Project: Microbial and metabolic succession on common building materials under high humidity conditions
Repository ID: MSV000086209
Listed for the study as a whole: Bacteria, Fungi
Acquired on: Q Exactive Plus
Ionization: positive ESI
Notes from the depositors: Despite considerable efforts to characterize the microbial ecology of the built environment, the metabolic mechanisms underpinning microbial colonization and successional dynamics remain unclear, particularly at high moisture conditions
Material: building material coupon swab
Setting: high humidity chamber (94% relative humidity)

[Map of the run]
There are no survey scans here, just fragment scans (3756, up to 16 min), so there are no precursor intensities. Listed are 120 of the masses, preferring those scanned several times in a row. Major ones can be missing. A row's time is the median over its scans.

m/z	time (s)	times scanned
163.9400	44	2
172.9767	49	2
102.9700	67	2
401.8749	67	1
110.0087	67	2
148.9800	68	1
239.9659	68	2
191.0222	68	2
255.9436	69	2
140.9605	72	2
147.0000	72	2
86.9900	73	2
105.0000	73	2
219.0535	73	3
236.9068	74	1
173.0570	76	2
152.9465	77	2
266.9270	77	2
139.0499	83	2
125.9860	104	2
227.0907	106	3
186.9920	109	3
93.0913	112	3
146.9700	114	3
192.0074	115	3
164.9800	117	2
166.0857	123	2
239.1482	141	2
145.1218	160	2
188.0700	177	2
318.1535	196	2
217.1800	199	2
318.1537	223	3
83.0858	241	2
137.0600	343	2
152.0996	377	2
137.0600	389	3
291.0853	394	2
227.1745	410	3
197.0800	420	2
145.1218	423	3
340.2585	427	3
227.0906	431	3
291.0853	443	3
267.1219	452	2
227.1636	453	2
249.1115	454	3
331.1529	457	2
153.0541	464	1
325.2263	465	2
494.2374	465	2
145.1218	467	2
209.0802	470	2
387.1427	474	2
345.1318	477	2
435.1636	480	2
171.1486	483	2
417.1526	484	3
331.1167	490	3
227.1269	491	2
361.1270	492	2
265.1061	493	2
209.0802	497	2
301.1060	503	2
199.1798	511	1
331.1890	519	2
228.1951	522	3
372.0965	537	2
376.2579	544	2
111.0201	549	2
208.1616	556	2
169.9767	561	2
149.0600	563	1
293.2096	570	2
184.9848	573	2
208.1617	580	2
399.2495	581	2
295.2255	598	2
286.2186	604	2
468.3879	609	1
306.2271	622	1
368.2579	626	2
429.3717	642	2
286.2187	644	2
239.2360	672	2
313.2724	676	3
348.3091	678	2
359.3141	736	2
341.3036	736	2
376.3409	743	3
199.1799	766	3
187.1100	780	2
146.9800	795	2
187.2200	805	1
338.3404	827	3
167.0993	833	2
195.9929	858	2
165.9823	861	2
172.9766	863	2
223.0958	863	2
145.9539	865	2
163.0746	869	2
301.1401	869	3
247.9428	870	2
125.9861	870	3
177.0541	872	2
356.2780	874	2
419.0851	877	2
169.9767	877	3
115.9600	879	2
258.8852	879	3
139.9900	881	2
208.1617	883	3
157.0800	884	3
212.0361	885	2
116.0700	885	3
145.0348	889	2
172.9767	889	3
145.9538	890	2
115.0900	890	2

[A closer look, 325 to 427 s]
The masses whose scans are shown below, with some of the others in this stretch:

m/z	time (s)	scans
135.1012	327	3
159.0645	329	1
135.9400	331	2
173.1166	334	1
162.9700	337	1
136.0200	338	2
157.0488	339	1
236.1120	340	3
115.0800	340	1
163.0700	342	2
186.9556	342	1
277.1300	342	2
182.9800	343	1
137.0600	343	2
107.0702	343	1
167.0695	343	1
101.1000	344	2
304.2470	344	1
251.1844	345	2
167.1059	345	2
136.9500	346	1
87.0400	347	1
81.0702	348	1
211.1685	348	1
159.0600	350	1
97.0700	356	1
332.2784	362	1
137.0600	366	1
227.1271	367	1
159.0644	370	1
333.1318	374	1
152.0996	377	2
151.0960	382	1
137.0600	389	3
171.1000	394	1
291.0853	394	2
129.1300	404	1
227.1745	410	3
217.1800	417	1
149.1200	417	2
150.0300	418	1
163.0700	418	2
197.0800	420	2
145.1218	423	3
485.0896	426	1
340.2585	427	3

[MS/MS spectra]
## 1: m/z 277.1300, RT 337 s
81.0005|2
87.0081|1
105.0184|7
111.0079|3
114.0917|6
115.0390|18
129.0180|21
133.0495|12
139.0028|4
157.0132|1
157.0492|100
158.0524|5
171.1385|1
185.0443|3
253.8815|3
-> Low-mass fragments fit 115.0390 C5H7O3+, 114.0917 C6H12NO+, 105.0184 C3H5O4+. No formula scored well. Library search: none.

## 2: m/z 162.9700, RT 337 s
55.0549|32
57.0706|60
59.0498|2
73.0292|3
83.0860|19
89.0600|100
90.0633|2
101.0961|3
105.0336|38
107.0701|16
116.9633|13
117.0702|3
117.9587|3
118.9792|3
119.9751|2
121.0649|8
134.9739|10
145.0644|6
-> No formula scored well. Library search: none.

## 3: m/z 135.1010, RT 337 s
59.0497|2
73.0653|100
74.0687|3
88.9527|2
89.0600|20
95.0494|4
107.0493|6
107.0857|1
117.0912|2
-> Likely 2-(2-Ethoxyethoxy)ethanol, CCOCCOCCO (C6H14O3, [M+H]+). Likely class: Organooxygen compounds.
Peak assignments:
  73.0653 C4H9O+ (*CCOCC)
  89.0600 C4H9O2+ (loss of C2H6O)
Possible structures for C6H14O3 [M+H]+ (probability):
  2-(2-Ethoxyethoxy)ethanol, CCOCCOCCO (0.80)
  not listed (0.20)

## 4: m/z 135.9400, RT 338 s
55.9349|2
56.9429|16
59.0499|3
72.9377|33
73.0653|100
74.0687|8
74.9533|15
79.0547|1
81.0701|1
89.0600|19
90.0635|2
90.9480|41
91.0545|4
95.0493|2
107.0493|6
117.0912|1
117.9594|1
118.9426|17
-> No formula scored well. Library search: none.

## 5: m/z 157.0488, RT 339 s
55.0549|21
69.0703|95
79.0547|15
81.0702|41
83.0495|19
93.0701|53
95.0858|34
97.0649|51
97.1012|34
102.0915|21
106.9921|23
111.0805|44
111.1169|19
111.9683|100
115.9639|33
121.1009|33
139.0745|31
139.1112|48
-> Tentative composition C7H9O4+. Another ion of the same compound would help confirm this. Some main peaks are unassigned, so the spectrum may be mixed.

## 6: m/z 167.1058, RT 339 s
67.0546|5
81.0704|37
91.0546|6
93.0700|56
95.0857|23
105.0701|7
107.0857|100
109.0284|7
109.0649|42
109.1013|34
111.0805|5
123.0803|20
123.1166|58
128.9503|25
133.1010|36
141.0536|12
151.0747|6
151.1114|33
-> Likely formula C10H14O2 ([M+H]+, ion C10H15O2+).
Peak assignments:
  67.0546 C5H7+
  81.0704 C6H9+ (loss of C4H6O2)
  91.0546 C7H7+ (loss of C3H8O2)
  93.0700 C7H9+ (loss of C3H6O2)
  95.0857 C7H11+ (loss of C3H4O2)
  105.0701 C8H9+ (loss of C2H6O2)
  107.0857 C8H11+ (loss of C2H4O2)
  109.0284 C6H5O2+ (loss of C4H10)
  109.0649 C7H9O+ (loss of C3H6O)
  109.1013 C8H13+ (loss of C2H2O2)
  111.0805 C7H11O+ (loss of C3H4O)
  123.0803 C8H11O+ (loss of C2H4O)
  123.1166 C9H15+ (loss of CO2)
  151.0747 C9H11O2+ (loss of CH4)
Possible structures for C10H14O2 [M+H]+ (probability):
  Nepetalactone, CC1=COC(=O)C2C(C)CCC12 (0.07)
  Wine lactone, CC1=CC2OC(=O)C(C)C2CC1 (0.04)
  not listed (0.89)

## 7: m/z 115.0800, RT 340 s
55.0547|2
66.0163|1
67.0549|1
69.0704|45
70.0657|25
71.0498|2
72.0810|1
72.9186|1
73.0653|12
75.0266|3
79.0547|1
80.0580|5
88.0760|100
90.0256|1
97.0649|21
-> No formula scored well. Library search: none.

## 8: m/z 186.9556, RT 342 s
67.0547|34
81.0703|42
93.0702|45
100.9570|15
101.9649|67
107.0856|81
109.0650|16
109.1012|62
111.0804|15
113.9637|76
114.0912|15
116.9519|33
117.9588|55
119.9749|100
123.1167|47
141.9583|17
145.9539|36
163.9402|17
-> Likely inorganic or metal-containing ion.

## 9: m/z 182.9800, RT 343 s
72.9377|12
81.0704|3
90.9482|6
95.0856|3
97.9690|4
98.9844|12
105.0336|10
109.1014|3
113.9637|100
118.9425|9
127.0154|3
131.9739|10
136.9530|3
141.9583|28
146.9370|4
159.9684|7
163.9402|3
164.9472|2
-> Likely inorganic or metal-containing ion.

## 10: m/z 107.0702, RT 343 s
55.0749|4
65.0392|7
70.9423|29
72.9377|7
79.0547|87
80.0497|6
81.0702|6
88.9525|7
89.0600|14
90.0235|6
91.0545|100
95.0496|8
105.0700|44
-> The ion is C4H11O3+. A better scan would help confirm this. Some main peaks are unassigned, so the spectrum may be mixed.

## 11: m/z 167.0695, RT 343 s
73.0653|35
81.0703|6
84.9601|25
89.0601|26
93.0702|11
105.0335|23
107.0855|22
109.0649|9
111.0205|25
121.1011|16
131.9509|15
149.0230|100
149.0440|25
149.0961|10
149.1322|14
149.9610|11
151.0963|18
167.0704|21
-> Likely formula C9H10O3 ([M+H]+, ion C9H11O3+). Some main peaks are unassigned, so the spectrum may be mixed.

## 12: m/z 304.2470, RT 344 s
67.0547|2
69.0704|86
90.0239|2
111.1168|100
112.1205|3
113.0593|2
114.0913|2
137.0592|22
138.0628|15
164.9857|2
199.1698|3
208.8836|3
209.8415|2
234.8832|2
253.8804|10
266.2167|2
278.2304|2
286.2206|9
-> Likely 2,2,4-Trimethyl-1,3-pentadienol diisobutyrate, CC(C)C(=O)OCC(C)(C)C(OC(=O)C(C)C)C(C)C (C16H30O4, [M+NH4]+).
Peak assignments:
  69.0704 C5H9+
  111.1168 C8H15+
  137.0592 C8H9O2+
Possible structures for C16H30O4 [M+NH4]+ (probability):
  2,2,4-Trimethyl-1,3-pentadienol diisobutyrate, CC(C)C(=O)OCC(C)(C)C(OC(=O)C(C)C)C(C)C (0.88)
  not listed (0.12)

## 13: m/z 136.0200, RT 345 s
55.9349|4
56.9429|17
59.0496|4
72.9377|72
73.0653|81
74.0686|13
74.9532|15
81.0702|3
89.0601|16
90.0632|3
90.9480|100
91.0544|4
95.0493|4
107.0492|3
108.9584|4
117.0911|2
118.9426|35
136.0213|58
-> No formula scored well. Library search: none.

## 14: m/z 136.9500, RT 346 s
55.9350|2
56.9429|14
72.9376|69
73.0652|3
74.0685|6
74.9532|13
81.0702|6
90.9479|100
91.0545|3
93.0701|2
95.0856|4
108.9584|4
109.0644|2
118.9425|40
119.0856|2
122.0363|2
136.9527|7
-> Likely inorganic or metal-containing ion.

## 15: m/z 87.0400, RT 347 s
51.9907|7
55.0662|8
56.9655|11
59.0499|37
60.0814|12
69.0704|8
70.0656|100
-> No formula scored well. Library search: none.

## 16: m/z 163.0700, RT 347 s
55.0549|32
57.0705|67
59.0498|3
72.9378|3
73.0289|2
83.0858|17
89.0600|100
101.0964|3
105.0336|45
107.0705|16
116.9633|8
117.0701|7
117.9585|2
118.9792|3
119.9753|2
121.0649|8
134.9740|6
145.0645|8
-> Low-mass fragments fit 107.0705 C4H11O3+, 89.0600 C4H9O2+. No formula scored well. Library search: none.

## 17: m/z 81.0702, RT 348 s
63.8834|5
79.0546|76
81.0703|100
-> The ion is C6H9+. A better scan would help confirm this.

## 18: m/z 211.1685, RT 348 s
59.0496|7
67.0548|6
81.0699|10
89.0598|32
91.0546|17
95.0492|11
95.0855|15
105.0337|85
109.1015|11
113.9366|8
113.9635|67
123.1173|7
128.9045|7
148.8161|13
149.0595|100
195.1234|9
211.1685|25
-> Likely formula C13H22O2 ([M+H]+, ion C13H23O2+).

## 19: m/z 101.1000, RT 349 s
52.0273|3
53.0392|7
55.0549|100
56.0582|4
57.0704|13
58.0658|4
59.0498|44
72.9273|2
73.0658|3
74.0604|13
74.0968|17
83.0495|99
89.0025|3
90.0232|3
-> No formula scored well. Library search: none.

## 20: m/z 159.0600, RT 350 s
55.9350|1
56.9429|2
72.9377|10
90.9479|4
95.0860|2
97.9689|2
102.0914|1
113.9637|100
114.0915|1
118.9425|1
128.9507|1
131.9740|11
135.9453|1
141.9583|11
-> Likely inorganic or metal-containing ion.

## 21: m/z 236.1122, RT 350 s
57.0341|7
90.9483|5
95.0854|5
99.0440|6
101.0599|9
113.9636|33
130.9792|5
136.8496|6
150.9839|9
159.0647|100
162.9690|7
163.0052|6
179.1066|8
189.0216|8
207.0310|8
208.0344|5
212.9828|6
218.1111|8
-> Tentatively triacetin, CC(=O)OCC(COC(C)=O)OC(C)=O (C9H14O6, [M+NH4]+).
Peak assignments:
  57.0341 C3H5O+
  95.0854 C7H11+
  99.0440 C5H7O2+
  101.0599 C5H9O2+
  159.0647 C7H11O4+ (loss of C2H7NO2)
Possible structures for C9H14O6 [M+NH4]+ (probability):
  triacetin, CC(=O)OCC(COC(C)=O)OC(C)=O (0.56)
  1,1-diacetyloxypropan-2-yl acetate, CC(=O)OC(C)C(OC(C)=O)OC(C)=O (0.08)
  not listed (0.36)

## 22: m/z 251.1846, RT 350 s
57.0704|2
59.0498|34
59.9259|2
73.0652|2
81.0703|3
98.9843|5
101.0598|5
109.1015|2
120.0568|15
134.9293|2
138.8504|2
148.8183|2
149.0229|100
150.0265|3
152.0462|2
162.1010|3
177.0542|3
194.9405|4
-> Tentative composition C12H27O5+. The call may need more than this one scan. Some main peaks are unassigned, so the spectrum may be mixed.

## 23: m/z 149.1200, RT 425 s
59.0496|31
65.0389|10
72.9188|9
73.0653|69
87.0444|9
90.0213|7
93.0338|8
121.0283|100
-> No formula scored well. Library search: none.

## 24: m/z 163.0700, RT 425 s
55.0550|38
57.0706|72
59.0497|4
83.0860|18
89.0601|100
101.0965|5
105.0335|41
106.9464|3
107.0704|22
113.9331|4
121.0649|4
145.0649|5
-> Low-mass fragments fit 107.0704 C4H11O3+, 89.0601 C4H9O2+. No formula scored well. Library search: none.

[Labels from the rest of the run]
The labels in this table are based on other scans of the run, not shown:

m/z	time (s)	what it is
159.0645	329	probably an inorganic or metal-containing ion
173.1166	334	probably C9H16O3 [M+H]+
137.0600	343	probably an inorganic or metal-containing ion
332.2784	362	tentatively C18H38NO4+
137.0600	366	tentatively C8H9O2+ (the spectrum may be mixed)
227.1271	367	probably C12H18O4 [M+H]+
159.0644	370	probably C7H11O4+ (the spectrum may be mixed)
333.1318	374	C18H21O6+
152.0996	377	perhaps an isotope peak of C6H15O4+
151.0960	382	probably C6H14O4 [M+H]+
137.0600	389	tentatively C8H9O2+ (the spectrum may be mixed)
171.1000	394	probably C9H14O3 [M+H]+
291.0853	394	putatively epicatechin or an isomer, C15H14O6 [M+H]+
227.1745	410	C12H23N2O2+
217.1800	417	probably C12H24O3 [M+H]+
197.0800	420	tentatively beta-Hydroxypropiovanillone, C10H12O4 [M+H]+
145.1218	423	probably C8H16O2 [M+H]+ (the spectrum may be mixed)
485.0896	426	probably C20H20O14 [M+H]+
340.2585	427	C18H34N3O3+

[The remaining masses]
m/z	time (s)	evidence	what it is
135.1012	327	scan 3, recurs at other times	likely 2-(2-Ethoxyethoxy)ethanol, C6H14O3 [M+H]+, usually a lab contaminant (perhaps background, or a peak's tail)
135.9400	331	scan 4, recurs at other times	not assigned (perhaps background, or a peak's tail)
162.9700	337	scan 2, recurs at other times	not assigned (perhaps background, or a peak's tail)
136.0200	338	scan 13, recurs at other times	not assigned (perhaps background, or a peak's tail)
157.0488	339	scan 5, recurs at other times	tentatively C7H9O4+ (the spectrum may be mixed) (perhaps background, or a peak's tail)
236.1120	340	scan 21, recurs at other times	tentatively triacetin, C9H14O6 [M+NH4]+ (perhaps background, or a peak's tail)
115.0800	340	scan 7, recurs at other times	not assigned (perhaps background, or a peak's tail)
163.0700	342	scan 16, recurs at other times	not assigned (perhaps background, or a peak's tail)
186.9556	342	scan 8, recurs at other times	probably an inorganic or metal-containing ion (perhaps background, or a peak's tail)
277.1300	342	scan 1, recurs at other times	not assigned (perhaps background, or a peak's tail)
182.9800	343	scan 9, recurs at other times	probably an inorganic or metal-containing ion (perhaps background, or a peak's tail)
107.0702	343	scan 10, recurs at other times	probably C4H11O3+ (the spectrum may be mixed) (perhaps background, or a peak's tail)
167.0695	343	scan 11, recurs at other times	probably C9H10O3 [M+H]+ (the spectrum may be mixed) (perhaps background, or a peak's tail)
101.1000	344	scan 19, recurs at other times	not assigned (perhaps background, or a peak's tail)
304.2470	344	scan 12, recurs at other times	likely 2,2,4-Trimethyl-1,3-pentadienol diisobutyrate, C16H30O4 [M+NH4]+, usually a lab contaminant (perhaps background, or a peak's tail)
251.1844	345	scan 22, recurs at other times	tentatively C12H27O5+ (the spectrum may be mixed) (perhaps background, or a peak's tail)
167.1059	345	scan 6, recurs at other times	probably C10H14O2 [M+H]+ (perhaps background, or a peak's tail)
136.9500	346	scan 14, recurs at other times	probably an inorganic or metal-containing ion (perhaps background, or a peak's tail)
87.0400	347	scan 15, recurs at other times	not assigned (perhaps background, or a peak's tail)
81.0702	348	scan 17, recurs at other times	probably C6H9+ (perhaps background, or a peak's tail)
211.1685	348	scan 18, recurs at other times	probably C13H22O2 [M+H]+ (perhaps background, or a peak's tail)
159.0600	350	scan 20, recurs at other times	probably an inorganic or metal-containing ion (perhaps background, or a peak's tail)
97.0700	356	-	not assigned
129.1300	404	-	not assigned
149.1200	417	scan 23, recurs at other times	not assigned (perhaps background, or a peak's tail)
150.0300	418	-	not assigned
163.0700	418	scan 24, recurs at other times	not assigned (perhaps background, or a peak's tail)